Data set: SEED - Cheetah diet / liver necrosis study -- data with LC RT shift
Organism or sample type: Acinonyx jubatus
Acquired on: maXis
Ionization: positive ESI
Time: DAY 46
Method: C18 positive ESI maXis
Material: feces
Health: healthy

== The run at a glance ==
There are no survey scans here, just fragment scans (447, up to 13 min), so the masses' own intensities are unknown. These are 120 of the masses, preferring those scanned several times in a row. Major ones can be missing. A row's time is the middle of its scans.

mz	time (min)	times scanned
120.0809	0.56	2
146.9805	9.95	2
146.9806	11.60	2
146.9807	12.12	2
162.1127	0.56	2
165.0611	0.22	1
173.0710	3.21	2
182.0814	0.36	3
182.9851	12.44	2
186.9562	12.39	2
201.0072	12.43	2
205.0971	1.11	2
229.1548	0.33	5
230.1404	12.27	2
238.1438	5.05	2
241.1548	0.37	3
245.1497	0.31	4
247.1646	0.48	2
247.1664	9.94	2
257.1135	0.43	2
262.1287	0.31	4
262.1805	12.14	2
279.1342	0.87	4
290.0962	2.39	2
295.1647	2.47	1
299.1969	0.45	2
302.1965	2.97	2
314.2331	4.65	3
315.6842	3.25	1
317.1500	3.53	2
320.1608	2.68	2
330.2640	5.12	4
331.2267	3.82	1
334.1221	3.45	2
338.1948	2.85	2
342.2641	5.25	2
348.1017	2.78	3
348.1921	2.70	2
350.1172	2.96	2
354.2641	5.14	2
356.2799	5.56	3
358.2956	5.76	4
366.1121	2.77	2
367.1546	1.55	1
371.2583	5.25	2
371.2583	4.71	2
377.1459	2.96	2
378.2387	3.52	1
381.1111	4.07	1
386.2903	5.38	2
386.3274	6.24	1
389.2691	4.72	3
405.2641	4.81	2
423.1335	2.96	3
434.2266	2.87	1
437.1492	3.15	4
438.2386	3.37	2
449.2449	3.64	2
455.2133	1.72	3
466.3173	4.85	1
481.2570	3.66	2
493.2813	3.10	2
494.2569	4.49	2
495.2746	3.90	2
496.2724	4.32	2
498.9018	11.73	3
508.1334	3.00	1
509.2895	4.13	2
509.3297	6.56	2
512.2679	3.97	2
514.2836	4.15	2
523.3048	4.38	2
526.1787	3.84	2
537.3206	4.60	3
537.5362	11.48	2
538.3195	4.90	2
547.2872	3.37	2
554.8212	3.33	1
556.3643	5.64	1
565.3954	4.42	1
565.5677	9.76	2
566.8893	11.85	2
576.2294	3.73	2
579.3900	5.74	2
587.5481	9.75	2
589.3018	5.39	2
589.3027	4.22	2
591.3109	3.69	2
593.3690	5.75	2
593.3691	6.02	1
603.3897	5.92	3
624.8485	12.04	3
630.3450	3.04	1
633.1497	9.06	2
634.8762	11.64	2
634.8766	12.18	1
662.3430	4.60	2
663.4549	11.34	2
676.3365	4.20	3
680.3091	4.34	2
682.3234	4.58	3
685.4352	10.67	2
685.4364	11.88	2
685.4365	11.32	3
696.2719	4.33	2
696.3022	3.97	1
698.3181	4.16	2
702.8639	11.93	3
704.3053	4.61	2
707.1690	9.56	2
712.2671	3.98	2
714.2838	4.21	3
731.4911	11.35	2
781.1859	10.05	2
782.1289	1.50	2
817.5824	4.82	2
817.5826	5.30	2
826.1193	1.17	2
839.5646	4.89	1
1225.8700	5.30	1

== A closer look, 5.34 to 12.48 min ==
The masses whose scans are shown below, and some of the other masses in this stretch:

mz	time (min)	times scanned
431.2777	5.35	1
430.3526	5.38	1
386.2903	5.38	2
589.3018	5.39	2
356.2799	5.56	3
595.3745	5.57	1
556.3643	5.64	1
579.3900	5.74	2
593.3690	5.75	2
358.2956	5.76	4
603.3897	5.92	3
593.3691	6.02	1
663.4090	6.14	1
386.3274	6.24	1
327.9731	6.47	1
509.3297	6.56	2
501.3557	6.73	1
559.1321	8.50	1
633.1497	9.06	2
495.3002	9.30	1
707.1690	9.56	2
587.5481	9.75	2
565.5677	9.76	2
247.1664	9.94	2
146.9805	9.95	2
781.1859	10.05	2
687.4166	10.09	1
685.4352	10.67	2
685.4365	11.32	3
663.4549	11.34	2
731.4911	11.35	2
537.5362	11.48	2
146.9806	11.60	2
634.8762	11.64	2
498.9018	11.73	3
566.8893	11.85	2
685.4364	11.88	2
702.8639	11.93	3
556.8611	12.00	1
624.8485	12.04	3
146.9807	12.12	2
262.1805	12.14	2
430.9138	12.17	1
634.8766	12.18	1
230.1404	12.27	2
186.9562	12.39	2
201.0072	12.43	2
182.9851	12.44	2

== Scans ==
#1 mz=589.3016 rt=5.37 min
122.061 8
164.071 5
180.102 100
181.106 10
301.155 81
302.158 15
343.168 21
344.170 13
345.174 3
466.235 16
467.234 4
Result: Likely formula C33H40N4O6 ([M+H]+, ion C33H41N4O6+).
Fragment ions: 122.061: C7H8NO+; 164.071: C9H10NO2+; 180.102: C10H14NO2+; 301.155: C17H21N2O3+; 343.168: C22H21N3O+•; 344.170: C14H24N4O6+•; 466.235: C26H32N3O5+; 467.234: C30H31N2O3+
Structure candidates for C33H40N4O6 [M+H]+, most likely first: C=CC1=C(C)C(Cc2[nH]c(Cc3[nH]c(CC4NC(=O)C(C)=C4C=C)c(C)c3CCC(=O)O)c(CCC(=O)O)c2C)NC1=O, p=40%; C=CC1=C(C)C(Cc2[nH]c(Cc3[nH]c(CC4NC(=O)C(C=C)=C4C)c(C)c3CCC(=O)O)c(CCC(=O)O)c2C)NC1=O (in silico), p=3%; something else, p=57%

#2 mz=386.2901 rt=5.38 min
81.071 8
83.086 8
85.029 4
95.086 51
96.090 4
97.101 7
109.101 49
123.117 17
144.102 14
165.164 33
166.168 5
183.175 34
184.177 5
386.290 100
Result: Likely formula C21H39NO5 ([M+H]+, ion C21H40NO5+).
Fragment ions: 81.071: C6H9+; 83.086: C6H11+; 85.029: C4H5O2+; 95.086: C7H11+; 97.101: C7H13+; 109.101: C8H13+; 123.117: C9H15+; 144.102: C7H14NO2+; 165.164: C12H21+; 183.175: C12H23O+; 386.290: precursor

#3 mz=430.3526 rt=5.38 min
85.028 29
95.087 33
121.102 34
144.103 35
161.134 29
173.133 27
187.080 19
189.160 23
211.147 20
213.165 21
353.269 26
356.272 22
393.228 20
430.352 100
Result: Lipid: CAR 17:0;O (C24H47NO5, [M+H]+). Only the carbons, unsaturation and extra oxygens of the chain are known.
Fragment ions: 85.028: C4H5O2+; 121.102: C9H13+; 144.103: C7H14NO2+; 173.133: C13H17+; 213.165: C16H21+; 353.269: C21H37O4+; 430.352: precursor

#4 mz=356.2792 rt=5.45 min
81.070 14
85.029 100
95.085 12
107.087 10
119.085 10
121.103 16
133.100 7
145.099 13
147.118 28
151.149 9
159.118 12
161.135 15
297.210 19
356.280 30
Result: The ion is C20H38NO4+. A better scan would help confirm this.
Fragment ions: 81.070: C6H9+; 85.029: C4H5O2+; 95.085: C7H11+; 119.085: C9H11+; 147.118: C11H15+; 151.149: C11H19+; 356.280: precursor

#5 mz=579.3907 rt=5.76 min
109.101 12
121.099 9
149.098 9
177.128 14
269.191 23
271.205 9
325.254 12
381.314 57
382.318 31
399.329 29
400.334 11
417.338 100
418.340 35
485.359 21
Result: Likely formula C33H54O8 ([M+H]+, ion C33H55O8+).

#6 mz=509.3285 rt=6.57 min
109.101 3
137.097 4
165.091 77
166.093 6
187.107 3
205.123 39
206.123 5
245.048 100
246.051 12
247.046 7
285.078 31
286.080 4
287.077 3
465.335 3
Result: Likely formula C29H48O5S ([M+H]+, ion C29H49O5S+).
Fragment ions: 137.097: C9H13O+; 165.091: C10H13O2+; 205.123: C13H17O2+; 245.048: C10H13O5S+; 285.078: C13H17O5S+
Structure candidates for C29H48O5S [M+H]+, most likely first: Cc1c(C)c2c(c(C)c1OS(=O)(=O)O)CCC(C)(C=CCC(C)CCCC(C)CCCC(C)C)O2 (in silico), p=10%; something else, p=90%

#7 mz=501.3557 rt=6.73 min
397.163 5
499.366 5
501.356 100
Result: The ion is C29H50NaO5+. This ion alone may not settle the call.

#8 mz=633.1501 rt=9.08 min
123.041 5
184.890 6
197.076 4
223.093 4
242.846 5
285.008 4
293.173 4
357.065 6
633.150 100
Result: Reads as siloxane background ion. A better scan would help confirm this.

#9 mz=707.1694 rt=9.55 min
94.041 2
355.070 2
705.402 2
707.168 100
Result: Reads as siloxane background ion. A better scan would help confirm this.

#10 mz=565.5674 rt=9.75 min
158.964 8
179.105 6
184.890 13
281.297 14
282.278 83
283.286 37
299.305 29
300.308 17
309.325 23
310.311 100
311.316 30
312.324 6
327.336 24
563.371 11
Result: Tentative composition C36H73N2O2+. This spectrum alone may not be enough to confirm it.
Fragment ions: 282.278: C18H36NO+; 299.305: C18H39N2O+; 310.311: C20H40NO+
Structure candidates for C36H72N2O2 [M+H]+, most likely first: N-[2-(hexadecanoylamino)ethyl]octadecanamide, CCCCCCCCCCCCCCCCCC(=O)NCCNC(=O)CCCCCCCCCCCCCCC, p=11%; CCCCCCCCCCCCCCCC(=O)NCCN(CC)C(=O)CCCCCCCCCCCCCCC (in silico), p=5%; something else, p=84%

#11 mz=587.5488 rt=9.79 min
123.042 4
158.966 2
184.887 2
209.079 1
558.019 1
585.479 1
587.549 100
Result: The ion is C36H72N2NaO2+. This ion alone may not settle the call.

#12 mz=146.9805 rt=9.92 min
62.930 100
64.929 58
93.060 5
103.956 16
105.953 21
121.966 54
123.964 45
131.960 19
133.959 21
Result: Reads as inorganic or metal-containing ion.

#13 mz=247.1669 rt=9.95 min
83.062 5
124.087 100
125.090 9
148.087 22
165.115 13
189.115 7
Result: Tentative composition C12H19N6+.
Fragment ions: 124.087: C6H10N3+; 148.087: C8H10N3+ (loss of C4H9N3); 189.115: C10H13N4+ (loss of C2H6N2)

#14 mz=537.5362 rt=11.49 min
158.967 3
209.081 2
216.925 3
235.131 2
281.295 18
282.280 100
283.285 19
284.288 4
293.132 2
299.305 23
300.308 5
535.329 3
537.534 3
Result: Likely formula C34H68N2O2 ([M+H]+, ion C34H69N2O2+). A better scan would help confirm this.
Fragment ions: 281.295: C18H37N2+; 282.280: C18H36NO+; 537.534: precursor
Structure candidates for C34H68N2O2 [M+H]+, most likely first: N-[2-(hexadecanoylamino)ethyl]hexadecanamide, CCCCCCCCCCCCCCCC(=O)NCCNC(=O)CCCCCCCCCCCCCCC, p=32%; 2-hexyl-N-[2-(2-hexyldecanoylamino)ethyl]decanamide, CCCCCCCCC(CCCCCC)C(=O)NCCNC(=O)C(CCCCCC)CCCCCCCC, p=5%; something else, p=63%

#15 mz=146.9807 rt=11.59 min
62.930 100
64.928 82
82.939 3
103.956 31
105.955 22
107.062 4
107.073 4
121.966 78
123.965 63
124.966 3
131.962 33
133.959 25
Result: Reads as inorganic or metal-containing ion.

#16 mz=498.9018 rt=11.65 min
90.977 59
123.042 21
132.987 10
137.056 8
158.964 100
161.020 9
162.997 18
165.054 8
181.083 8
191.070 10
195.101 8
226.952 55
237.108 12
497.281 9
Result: Reads as salt cluster ion.

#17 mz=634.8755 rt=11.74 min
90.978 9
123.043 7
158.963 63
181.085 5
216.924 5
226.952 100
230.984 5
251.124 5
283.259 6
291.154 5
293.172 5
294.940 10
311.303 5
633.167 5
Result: Reads as salt cluster ion.

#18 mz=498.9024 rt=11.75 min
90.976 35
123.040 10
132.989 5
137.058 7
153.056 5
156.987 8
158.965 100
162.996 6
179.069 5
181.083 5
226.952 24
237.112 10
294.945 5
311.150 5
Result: Reads as salt cluster ion.

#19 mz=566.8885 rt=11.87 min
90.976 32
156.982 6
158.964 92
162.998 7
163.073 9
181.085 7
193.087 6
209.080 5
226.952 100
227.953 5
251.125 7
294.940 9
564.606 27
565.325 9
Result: Reads as salt cluster ion.

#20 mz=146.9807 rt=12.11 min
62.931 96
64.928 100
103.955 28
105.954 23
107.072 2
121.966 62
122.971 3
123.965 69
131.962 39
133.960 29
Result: Reads as inorganic or metal-containing ion.

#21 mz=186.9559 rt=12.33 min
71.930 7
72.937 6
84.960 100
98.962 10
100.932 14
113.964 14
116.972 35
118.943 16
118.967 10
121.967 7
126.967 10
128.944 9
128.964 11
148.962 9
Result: Reads as inorganic or metal-containing ion.

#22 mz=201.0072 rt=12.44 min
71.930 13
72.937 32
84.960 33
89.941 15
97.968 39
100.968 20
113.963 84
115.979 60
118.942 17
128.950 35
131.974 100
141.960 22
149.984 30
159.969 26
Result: Reads as inorganic or metal-containing ion.

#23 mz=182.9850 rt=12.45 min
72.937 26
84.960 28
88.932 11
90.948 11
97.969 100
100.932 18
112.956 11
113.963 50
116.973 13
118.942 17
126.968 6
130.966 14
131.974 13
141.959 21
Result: Reads as inorganic or metal-containing ion.

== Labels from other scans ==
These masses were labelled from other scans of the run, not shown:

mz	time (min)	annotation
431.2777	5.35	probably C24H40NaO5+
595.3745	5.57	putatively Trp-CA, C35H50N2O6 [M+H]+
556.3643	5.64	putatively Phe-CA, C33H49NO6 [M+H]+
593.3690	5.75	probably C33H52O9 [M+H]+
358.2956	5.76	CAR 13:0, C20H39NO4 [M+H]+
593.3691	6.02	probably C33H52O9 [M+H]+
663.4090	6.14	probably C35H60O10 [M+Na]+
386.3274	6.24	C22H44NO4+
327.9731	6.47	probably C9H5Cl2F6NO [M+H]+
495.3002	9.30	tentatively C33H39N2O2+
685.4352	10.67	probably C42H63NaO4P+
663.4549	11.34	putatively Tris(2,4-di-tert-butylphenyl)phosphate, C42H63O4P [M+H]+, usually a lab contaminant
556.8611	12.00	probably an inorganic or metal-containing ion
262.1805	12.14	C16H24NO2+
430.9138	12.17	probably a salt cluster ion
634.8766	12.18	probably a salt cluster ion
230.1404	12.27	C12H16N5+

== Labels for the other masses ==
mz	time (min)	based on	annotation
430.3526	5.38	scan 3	CAR 17:0;O, C24H47NO5 [M+H]+
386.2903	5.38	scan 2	probably C21H39NO5 [M+H]+
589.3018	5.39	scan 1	probably C33H40N4O6 [M+H]+
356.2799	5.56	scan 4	probably C20H38NO4+
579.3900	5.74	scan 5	probably C33H54O8 [M+H]+
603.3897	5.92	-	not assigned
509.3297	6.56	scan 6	probably C29H48O5S [M+H]+
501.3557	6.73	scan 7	probably C29H50NaO5+
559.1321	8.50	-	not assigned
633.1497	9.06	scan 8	probably a siloxane background ion
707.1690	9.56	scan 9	probably a siloxane background ion
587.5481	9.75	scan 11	probably C36H72N2NaO2+
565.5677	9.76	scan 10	tentatively C36H73N2O2+
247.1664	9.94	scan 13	tentatively C12H19N6+
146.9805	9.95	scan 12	probably an inorganic or metal-containing ion
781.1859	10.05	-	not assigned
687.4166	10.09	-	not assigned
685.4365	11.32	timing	probably [M+Na]+ of the molecule that gives 663.4549 (putatively Tris(2,4-di-tert-butylphenyl)phosphate), usually a lab contaminant
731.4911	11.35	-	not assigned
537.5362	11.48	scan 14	probably C34H68N2O2 [M+H]+
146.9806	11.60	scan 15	probably an inorganic or metal-containing ion
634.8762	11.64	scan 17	probably a salt cluster ion
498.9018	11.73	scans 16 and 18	probably a salt cluster ion
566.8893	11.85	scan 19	probably a salt cluster ion
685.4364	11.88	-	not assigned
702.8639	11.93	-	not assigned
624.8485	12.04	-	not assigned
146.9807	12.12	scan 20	probably an inorganic or metal-containing ion
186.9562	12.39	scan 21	probably an inorganic or metal-containing ion
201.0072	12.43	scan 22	probably an inorganic or metal-containing ion
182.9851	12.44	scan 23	probably an inorganic or metal-containing ion

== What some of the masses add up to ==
- At 11.34 min, 2 masses probably come from one molecule, putatively Tris(2,4-di-tert-butylphenyl)phosphate (C42H63O4P), usually a lab contaminant: 663.4549 [M+H]+ and 685.4365 [M+Na]+.